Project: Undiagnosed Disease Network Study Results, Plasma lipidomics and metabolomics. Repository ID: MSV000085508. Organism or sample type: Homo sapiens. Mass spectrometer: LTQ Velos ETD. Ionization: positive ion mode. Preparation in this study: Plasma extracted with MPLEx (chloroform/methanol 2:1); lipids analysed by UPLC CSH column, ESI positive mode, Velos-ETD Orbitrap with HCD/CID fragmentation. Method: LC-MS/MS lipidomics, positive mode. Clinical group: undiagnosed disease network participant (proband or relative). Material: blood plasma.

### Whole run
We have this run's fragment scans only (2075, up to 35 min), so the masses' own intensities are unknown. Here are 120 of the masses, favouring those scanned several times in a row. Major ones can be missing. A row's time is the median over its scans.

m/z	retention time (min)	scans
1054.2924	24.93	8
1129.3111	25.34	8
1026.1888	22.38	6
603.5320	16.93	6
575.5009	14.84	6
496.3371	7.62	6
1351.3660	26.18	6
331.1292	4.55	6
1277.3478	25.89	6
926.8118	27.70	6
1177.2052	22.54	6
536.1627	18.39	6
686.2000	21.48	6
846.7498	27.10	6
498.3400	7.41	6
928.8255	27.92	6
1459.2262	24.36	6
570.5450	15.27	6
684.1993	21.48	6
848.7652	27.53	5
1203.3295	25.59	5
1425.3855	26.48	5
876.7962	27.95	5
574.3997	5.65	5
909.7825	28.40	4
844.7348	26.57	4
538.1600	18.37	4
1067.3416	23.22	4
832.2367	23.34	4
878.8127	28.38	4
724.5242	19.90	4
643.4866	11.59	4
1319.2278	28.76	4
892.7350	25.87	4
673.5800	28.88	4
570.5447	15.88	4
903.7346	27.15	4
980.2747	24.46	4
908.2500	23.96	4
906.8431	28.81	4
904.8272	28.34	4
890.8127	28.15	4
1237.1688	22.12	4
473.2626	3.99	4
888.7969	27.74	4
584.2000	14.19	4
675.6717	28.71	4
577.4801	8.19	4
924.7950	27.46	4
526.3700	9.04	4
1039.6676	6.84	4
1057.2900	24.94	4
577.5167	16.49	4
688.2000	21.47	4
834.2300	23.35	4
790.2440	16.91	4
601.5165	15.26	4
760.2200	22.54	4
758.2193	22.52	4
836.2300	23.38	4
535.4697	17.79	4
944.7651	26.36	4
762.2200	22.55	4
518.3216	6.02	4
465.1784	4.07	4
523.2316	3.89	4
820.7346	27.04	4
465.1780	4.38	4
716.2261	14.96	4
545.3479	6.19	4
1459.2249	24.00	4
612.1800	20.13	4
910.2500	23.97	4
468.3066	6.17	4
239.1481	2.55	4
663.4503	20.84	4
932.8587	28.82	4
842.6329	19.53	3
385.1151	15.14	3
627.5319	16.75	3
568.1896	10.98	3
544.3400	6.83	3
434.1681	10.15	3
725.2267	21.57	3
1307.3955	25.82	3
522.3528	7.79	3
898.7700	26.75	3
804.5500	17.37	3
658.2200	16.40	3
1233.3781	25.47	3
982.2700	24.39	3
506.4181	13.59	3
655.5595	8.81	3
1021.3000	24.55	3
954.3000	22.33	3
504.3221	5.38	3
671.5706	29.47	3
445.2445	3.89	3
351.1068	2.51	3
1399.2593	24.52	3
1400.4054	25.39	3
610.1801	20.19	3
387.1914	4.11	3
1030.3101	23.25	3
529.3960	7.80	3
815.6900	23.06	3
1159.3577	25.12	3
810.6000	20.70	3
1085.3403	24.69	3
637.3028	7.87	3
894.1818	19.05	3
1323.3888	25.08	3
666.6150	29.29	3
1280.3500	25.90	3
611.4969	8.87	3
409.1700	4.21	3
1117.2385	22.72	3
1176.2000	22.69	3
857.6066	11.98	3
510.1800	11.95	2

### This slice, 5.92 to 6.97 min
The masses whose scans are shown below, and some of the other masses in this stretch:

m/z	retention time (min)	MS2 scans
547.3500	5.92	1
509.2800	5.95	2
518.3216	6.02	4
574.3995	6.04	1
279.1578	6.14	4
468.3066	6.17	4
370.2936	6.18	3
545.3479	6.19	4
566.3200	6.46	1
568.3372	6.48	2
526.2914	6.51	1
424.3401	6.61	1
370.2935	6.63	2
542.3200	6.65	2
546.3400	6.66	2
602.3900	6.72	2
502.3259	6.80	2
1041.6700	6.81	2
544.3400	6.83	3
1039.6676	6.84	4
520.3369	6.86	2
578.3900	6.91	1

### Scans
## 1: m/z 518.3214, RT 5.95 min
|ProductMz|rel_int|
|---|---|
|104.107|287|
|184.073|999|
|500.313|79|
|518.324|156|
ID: Level 3: LPC 18:3 | C26H48NO7P | [M+H]+. Double-bond position and branching are not determined.
Peaks:
104.107 C5H14NO+
184.073 C5H15NO4P+
500.313 C26H47NO6P+ (H2O lost)
518.324 C26H49NO7P+ (precursor)

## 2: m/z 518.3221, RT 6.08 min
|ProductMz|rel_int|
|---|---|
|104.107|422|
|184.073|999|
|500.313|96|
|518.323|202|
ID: LPC 18:3, C26H48NO7P, [M+H]+; lysophosphatidylcholine by its class-specific fragments.
Peaks:
104.107 C5H14NO+
184.073 C5H15NO4P+
500.313 C26H47NO6P+ (H2O lost)
518.323 C26H49NO7P+ (precursor)

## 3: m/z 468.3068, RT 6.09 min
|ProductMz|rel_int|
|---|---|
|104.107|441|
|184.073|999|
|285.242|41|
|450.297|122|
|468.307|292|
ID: LPC 14:0, C22H46NO7P, [M+H]+; lysophosphatidylcholine by its class-specific fragments. The spectrum gives chain length, not branching or attachment site.
Peaks:
104.107 C5H14NO+
184.073 C5H15NO4P+
285.242 C17H33O3+
450.297 C22H45NO6P+ (H2O lost)
468.307 C22H47NO7P+ (precursor)

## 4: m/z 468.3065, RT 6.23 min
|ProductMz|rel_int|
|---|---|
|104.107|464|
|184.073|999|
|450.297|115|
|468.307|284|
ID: Lipid: LPC 14:0 (C22H46NO7P, [M+H]+).
Peaks:
104.107 C5H14NO+
184.073 C5H15NO4P+
450.297 C22H45NO6P+ (H2O lost)
468.307 C22H47NO7P+ (precursor)

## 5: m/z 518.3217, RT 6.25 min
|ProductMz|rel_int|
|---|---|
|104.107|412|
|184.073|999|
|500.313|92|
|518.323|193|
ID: Lipid: LPC 18:3 (C26H48NO7P, [M+H]+). Double-bond position and branching are not determined.
Peaks:
104.107 C5H14NO+
184.073 C5H15NO4P+
500.313 C26H47NO6P+ (H2O lost)
518.323 C26H49NO7P+ (precursor)

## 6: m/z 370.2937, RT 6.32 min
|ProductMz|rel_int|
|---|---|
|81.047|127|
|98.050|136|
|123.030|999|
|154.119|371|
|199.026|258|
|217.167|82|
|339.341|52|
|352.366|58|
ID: Best ion formula, uncertain: C21H40NO4+. A better scan would help confirm this.

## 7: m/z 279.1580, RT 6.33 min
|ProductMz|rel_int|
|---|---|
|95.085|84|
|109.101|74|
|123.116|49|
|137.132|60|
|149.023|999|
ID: Tentatively Dibutyl phthalate, CCCCOC(=O)c1ccccc1C(=O)OCCCC or a related isomer (C16H22O4, [M+H]+). Estimated probability 0.51. Likely class: Benzene and substituted derivatives.
Peaks:
95.085 C7H11+
109.101 C8H13+
123.116 C9H15+
137.132 C10H17+
149.023 C8H5O3+

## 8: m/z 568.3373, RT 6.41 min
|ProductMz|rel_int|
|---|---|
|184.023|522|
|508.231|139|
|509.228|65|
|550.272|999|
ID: Best ion formula, uncertain: C30H51NO7P+. A better scan would help confirm this. Some main peaks are unassigned, so the spectrum may be mixed.

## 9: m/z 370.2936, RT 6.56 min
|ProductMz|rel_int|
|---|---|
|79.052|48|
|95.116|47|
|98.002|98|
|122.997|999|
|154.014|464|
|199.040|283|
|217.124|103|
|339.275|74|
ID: Best ion formula, uncertain: C21H40NO4+. A better scan would help confirm this.

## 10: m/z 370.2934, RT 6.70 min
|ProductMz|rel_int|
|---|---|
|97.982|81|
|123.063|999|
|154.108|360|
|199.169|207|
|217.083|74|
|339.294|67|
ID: Best ion formula, uncertain: C21H40NO4+. A better scan would help confirm this. Some main peaks are unassigned, so the spectrum may be mixed.

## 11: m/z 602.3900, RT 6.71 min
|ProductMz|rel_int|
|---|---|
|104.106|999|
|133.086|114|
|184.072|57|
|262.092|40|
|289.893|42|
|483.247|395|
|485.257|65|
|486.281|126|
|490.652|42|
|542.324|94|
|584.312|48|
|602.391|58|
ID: By mass alone: 133.086 C6H13O3+, 104.106 C5H14NO+.

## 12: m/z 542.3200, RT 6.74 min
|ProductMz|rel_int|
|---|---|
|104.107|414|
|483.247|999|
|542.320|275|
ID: C26H50NNaO7P+; most likely C26H50NO7P as [M+Na]+. No structure assigned. Estimated probability 0.99. Likely class: Glycerophospholipids.
Peaks:
104.107 C5H14NO+
483.247 C23H41NaO7P+ (C3H9N lost)
542.320 C26H50NNaO7P+ (precursor)

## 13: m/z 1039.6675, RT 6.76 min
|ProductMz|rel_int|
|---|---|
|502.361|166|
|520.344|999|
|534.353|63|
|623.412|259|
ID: Best ion formula, uncertain: C52H101N2O14P2+. A better scan would help confirm this. Some main peaks are unassigned, so the spectrum may be mixed.

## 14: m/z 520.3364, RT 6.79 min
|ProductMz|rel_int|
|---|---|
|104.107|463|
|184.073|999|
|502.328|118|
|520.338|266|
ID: lysophosphatidylcholine; LPC 18:2; C26H50NO7P; [M+H]+. The chain is known only by its carbons and double bonds.
Peaks:
104.107 C5H14NO+
184.073 C5H15NO4P+
502.328 C26H49NO6P+ (H2O lost)
520.338 C26H51NO7P+ (precursor)

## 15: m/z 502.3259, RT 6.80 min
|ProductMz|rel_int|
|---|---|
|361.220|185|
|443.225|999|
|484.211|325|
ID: Best ion formula, uncertain: C26H49NO6P+. A better scan would help confirm this.

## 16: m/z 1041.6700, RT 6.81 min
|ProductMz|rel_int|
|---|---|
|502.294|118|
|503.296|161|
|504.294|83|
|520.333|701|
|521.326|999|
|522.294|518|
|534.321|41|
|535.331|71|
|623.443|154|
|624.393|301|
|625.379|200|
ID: Best ion formula, uncertain: C52H101N2O14P2+. What was isolated is the M+2 isotope of that ion.

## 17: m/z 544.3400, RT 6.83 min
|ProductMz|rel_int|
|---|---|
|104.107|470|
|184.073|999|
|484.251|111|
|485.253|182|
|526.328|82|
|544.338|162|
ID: LPC 20:4, C28H50NO7P, [M+H]+; lysophosphatidylcholine by its class-specific fragments.
Peaks:
104.107 C5H14NO+
184.073 C5H15NO4P+
526.328 C28H49NO6P+ (H2O lost)
544.338 C28H51NO7P+ (precursor)

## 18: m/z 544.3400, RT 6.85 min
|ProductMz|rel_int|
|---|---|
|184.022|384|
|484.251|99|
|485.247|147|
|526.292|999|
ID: Best ion formula, uncertain: C28H51NO7P+. A better scan would help confirm this. Some main peaks are unassigned, so the spectrum may be mixed.

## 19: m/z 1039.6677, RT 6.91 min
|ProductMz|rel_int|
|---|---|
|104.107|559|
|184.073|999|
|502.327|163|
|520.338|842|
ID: Elutes with scan 14, and together they fit one molecule, C26H50NO7P, as [M+H]+ there and [2M+H]+ here. The ion is then C52H101N2O14P2+.
Peaks:
104.107 C5H14NO+
184.073 C5H15NO4P+
502.327 C26H49NO6P+

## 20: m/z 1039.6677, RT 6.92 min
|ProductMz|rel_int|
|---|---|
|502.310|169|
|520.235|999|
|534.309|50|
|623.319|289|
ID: Elutes with scan 14, and the two masses fit one molecule, C26H50NO7P, as [M+H]+ there and [2M+H]+ here. That would make the ion C52H101N2O14P2+.

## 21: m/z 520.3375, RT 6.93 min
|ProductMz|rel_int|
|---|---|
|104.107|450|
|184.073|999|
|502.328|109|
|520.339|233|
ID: Fragments are those of a lysophosphatidylcholine. Mass fits LPC 18:2, C26H50NO7P, as [M+H]+. Double-bond position and branching are not determined.
Peaks:
104.107 C5H14NO+
184.073 C5H15NO4P+
502.328 C26H49NO6P+ (H2O lost)
520.339 C26H51NO7P+ (precursor)

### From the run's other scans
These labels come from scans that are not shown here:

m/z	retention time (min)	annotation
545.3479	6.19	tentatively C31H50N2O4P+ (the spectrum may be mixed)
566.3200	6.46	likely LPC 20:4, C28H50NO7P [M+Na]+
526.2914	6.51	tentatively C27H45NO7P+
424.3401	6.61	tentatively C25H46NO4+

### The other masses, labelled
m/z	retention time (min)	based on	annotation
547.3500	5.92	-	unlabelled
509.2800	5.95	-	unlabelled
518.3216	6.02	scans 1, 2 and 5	LPC 18:3, C26H48NO7P [M+H]+
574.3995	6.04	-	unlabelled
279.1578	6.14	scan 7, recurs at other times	tentatively Dibutyl phthalate or an isomer, C16H22O4 [M+H]+, usually a lab contaminant (perhaps background, or a peak's tail)
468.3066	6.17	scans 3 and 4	LPC 14:0, C22H46NO7P [M+H]+
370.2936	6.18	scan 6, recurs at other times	tentatively C21H40NO4+ (perhaps background, or a peak's tail)
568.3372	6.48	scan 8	tentatively C30H51NO7P+ (the spectrum may be mixed)
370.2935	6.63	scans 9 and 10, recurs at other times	tentatively C21H40NO4+ (perhaps background, or a peak's tail)
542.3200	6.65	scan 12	probably C26H50NO7P [M+Na]+
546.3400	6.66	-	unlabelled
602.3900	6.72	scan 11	unlabelled
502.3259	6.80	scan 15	tentatively C26H49NO6P+
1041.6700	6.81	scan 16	perhaps an isotope peak of C52H101N2O14P2+
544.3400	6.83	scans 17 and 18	LPC 20:4, C28H50NO7P [M+H]+
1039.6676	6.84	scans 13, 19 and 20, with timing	probably [2M+H]+ of the molecule that gives 520.3369 (LPC 18:2)
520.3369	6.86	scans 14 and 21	LPC 18:2, C26H50NO7P [M+H]+
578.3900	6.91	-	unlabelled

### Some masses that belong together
- At 6.86 min, 2 masses probably come from one molecule, LPC 18:2 (C26H50NO7P): 520.3369 [M+H]+ and 1039.6676 [2M+H]+.